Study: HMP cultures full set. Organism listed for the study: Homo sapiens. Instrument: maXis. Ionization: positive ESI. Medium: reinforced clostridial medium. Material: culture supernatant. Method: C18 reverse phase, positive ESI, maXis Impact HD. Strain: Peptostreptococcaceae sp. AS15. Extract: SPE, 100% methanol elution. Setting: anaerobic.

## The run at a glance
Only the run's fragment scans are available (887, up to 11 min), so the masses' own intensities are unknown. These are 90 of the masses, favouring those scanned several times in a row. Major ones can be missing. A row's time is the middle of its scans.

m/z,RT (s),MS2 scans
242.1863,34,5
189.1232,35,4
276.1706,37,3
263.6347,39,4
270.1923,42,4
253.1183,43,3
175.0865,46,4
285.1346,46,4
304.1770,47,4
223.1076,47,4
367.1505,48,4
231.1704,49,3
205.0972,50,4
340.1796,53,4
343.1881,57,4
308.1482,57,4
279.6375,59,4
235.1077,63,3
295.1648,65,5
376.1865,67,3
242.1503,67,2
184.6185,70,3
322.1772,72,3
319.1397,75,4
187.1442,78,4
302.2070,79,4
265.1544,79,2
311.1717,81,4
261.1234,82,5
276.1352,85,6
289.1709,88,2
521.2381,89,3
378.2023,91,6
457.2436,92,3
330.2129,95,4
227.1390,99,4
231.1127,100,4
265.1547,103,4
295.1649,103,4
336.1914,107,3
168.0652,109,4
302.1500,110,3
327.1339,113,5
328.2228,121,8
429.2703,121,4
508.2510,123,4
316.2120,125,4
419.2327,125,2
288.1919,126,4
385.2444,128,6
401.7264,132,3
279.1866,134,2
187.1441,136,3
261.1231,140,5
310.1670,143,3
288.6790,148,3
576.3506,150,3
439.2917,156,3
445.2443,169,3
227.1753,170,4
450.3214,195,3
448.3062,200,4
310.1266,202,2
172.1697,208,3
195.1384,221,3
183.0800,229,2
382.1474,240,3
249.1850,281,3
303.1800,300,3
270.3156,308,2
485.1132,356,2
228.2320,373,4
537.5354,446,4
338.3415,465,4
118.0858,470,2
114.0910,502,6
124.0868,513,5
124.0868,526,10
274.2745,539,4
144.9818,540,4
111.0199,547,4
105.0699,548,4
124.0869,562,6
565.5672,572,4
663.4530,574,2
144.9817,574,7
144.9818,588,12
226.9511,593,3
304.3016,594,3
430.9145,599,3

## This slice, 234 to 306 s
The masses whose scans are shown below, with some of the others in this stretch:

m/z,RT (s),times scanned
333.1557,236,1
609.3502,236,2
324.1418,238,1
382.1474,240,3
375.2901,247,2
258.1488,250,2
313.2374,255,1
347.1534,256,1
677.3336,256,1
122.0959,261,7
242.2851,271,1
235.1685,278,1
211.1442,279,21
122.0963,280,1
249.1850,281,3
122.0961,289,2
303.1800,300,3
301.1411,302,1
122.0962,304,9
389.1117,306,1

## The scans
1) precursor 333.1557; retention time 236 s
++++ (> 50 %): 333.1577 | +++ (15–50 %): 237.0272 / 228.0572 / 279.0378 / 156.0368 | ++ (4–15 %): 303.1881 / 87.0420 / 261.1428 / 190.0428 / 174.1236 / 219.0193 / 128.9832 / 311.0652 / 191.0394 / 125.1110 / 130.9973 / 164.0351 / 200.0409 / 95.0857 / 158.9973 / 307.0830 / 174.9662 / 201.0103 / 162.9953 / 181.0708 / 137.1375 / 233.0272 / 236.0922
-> Fragments with one fitting formula: 95.0857 C7H11+.

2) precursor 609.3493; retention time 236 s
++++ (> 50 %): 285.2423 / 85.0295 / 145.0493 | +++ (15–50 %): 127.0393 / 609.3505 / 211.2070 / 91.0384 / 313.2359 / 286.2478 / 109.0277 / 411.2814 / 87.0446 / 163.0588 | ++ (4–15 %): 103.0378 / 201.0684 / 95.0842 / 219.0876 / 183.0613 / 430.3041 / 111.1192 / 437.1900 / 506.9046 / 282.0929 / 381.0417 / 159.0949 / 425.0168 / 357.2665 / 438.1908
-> Tentative composition C29H53O13+.
Peak assignments:
  m/z 609.3505 C29H53O13+ (precursor)
  m/z 430.3041 C27H42O4+•
  m/z 313.2359 C18H33O4+
  m/z 285.2423 C17H33O3+
  m/z 201.0684 C16H9+
  m/z 163.0588 C6H11O5+
  m/z 145.0493 C6H9O4+
  m/z 127.0393 C6H7O3+
  m/z 109.0277 C6H5O2+
  m/z 103.0378 C4H7O3+
  m/z 95.0842 C7H11+
  m/z 91.0384 C3H7O3+
  m/z 87.0446 C4H7O2+

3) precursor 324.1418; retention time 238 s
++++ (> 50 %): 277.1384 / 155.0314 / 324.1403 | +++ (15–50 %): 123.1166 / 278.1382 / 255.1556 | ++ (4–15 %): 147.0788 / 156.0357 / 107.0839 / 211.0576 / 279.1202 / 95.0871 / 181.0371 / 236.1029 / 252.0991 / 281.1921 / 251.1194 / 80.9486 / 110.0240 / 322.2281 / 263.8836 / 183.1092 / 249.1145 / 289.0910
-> Ion C14H23NNaO6+, likely [M+Na]+ of C14H23NO6; structure open.

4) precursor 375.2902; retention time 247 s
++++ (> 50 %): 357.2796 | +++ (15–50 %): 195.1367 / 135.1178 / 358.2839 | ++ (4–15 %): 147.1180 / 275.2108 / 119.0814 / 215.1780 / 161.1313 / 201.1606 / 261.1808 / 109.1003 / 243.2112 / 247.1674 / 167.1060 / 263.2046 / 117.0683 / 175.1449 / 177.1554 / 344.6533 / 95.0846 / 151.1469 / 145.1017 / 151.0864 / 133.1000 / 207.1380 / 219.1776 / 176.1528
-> Ion formula C24H39O3+; adduct and structure open.
Peak assignments:
  m/z 357.2796 C24H37O2+ (loss of H2O)
  m/z 247.1674 C16H23O2+
  m/z 243.2112 C18H27+
  m/z 215.1780 C16H23+
  m/z 207.1380 C13H19O2+
  m/z 195.1367 C12H19O2+
  m/z 167.1060 C10H15O2+
  m/z 161.1313 C12H17+
  m/z 151.1469 C11H19+
  m/z 145.1017 C11H13+
  m/z 133.1000 C10H13+
  m/z 109.1003 C8H13+
  m/z 95.0846 C7H11+

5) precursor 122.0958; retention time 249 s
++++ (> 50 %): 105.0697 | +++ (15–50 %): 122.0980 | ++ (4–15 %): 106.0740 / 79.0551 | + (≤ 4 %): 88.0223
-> Ion formula C8H12N+; adduct and structure open. Likely class: Benzene and substituted derivatives.
Peak assignments:
  m/z 105.0697 C8H9+ (loss of NH3)
  m/z 79.0551 C6H7+ (loss of C2H5N)

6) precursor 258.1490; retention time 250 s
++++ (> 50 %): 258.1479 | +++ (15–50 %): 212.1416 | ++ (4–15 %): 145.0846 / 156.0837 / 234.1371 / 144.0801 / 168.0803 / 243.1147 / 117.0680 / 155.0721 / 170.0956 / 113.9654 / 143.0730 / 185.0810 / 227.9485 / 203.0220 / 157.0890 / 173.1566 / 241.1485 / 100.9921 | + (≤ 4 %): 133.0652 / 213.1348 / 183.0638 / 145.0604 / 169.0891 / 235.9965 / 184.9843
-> Ion C16H20NO2+, likely [M+H]+ of C16H19NO2; structure open.

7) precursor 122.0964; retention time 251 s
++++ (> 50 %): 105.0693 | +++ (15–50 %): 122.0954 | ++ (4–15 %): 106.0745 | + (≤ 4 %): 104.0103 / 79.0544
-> Ion formula C8H12N+; adduct and structure open.
Peak assignments:
  m/z 122.0954 C8H12N+ (precursor)
  m/z 105.0693 C8H9+ (loss of NH3)

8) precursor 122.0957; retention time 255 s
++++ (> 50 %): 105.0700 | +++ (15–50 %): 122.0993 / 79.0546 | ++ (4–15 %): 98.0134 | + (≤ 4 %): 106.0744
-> Ion formula C8H12N+; adduct and structure open. Likely class: Benzene and substituted derivatives.
Peak assignments:
  m/z 105.0700 C8H9+ (loss of NH3)
  m/z 79.0546 C6H7+ (loss of C2H5N)

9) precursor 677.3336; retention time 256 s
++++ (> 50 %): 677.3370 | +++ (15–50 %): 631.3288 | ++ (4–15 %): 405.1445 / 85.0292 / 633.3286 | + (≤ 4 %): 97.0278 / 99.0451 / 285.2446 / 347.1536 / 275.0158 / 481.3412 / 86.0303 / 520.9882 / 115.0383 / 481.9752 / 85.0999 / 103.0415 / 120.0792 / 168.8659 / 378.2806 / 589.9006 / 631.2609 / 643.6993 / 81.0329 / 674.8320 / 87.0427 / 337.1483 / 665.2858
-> Losses from the precursor: CH2O2 to 631.3288. Fragments with one fitting formula: 115.0383 C5H7O3+, 87.0427 C4H7O2+, 85.0999 C6H13+, 85.0292 C4H5O2+.

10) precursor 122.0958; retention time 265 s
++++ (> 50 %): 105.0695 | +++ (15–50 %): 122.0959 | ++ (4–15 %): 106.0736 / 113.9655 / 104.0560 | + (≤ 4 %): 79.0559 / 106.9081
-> Ion formula C8H12N+; adduct and structure open. Likely class: Benzene and substituted derivatives.
Peak assignments:
  m/z 122.0959 C8H12N+ (precursor)
  m/z 105.0695 C8H9+ (loss of NH3)

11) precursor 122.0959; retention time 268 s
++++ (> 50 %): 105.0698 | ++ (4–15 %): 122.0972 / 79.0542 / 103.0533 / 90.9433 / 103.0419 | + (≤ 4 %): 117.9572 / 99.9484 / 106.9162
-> Ion formula C8H12N+; adduct and structure open.
Peak assignments:
  m/z 122.0972 C8H12N+ (precursor)
  m/z 105.0698 C8H9+ (loss of NH3)
  m/z 79.0542 C6H7+ (loss of C2H5N)

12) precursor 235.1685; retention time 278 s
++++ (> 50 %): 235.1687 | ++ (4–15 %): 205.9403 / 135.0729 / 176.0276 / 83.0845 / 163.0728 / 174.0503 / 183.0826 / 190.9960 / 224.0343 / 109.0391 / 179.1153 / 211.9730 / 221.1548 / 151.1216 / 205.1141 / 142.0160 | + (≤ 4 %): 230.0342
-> Ion formula C15H23O2+; adduct and structure open. This scan alone may not settle the call.

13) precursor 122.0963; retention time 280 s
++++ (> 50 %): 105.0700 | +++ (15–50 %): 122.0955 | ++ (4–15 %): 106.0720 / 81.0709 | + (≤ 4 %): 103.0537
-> Ion formula C8H12N+; adduct and structure open.
Peak assignments:
  m/z 122.0955 C8H12N+ (precursor)
  m/z 105.0700 C8H9+ (loss of NH3)
  m/z 81.0709 C6H9+ (loss of C2H3N)

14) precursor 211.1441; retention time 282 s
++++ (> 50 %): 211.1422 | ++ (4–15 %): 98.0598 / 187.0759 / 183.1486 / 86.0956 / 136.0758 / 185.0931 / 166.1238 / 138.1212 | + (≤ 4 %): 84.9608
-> Ion C11H19N2O2+, likely [M+H]+ of C11H18N2O2; structure open.
Candidates for C11H18N2O2 [M+H]+, with the chance of each:
  Cyclo(proline-leucine), CC(C)CC1NC(=O)C2CCCN2C1=O: 0.34
  CCC(C)C1NC(=O)CCC2COC1=N2: 0.03
  other: 0.63
Peak assignments:
  m/z 211.1422 C11H19N2O2+ (precursor)
  m/z 183.1486 C10H19N2O+ (loss of CO)
  m/z 136.0758 C8H10NO+ (loss of C3H9NO)
  m/z 98.0598 C5H8NO+
  m/z 86.0956 C5H12N+

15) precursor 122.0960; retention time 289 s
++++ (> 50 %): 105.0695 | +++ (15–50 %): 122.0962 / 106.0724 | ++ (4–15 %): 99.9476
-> Ion formula C8H12N+; adduct and structure open.
Peak assignments:
  m/z 122.0962 C8H12N+ (precursor)
  m/z 105.0695 C8H9+ (loss of NH3)

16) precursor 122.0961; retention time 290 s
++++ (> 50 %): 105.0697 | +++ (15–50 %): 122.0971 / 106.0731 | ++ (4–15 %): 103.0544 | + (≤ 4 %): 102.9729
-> Ion formula C8H12N+; adduct and structure open.
Peak assignments:
  m/z 122.0971 C8H12N+ (precursor)
  m/z 105.0697 C8H9+ (loss of NH3)

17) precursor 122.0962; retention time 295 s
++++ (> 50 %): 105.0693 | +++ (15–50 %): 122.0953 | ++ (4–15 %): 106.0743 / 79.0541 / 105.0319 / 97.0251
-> Ion formula C8H12N+; adduct and structure open. Likely class: Benzene and substituted derivatives.
Peak assignments:
  m/z 122.0953 C8H12N+ (precursor)
  m/z 105.0693 C8H9+ (loss of NH3)
  m/z 79.0541 C6H7+ (loss of C2H5N)

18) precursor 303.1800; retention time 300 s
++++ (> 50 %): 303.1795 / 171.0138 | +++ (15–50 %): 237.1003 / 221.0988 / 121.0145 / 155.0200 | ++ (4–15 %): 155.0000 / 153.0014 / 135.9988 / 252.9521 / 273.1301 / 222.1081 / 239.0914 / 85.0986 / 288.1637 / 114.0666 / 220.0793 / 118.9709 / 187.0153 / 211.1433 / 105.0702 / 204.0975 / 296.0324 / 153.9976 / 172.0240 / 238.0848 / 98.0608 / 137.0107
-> Fragments with one fitting formula: 105.0702 C8H9+, 98.0608 C5H8NO+.

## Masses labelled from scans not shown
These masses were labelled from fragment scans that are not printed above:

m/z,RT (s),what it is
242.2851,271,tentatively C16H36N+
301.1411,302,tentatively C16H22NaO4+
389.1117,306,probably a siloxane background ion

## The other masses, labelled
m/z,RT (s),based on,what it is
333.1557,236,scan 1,unknown
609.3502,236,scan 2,tentatively C29H53O13+
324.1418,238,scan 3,probably C14H23NO6 [M+Na]+
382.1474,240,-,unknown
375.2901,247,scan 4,C24H39O3+
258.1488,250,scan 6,probably C16H19NO2 [M+H]+
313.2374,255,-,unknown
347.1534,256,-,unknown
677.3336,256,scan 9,unknown
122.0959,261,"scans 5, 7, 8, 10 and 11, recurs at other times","C8H12N+ (perhaps background, or a peak's tail)"
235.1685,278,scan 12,probably C15H23O2+
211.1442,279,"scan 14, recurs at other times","probably C11H18N2O2 [M+H]+ (perhaps background, or a peak's tail)"
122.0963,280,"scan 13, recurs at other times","C8H12N+ (perhaps background, or a peak's tail)"
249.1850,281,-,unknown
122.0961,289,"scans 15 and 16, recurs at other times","C8H12N+ (perhaps background, or a peak's tail)"
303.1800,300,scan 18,unknown
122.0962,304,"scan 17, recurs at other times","C8H12N+ (perhaps background, or a peak's tail)"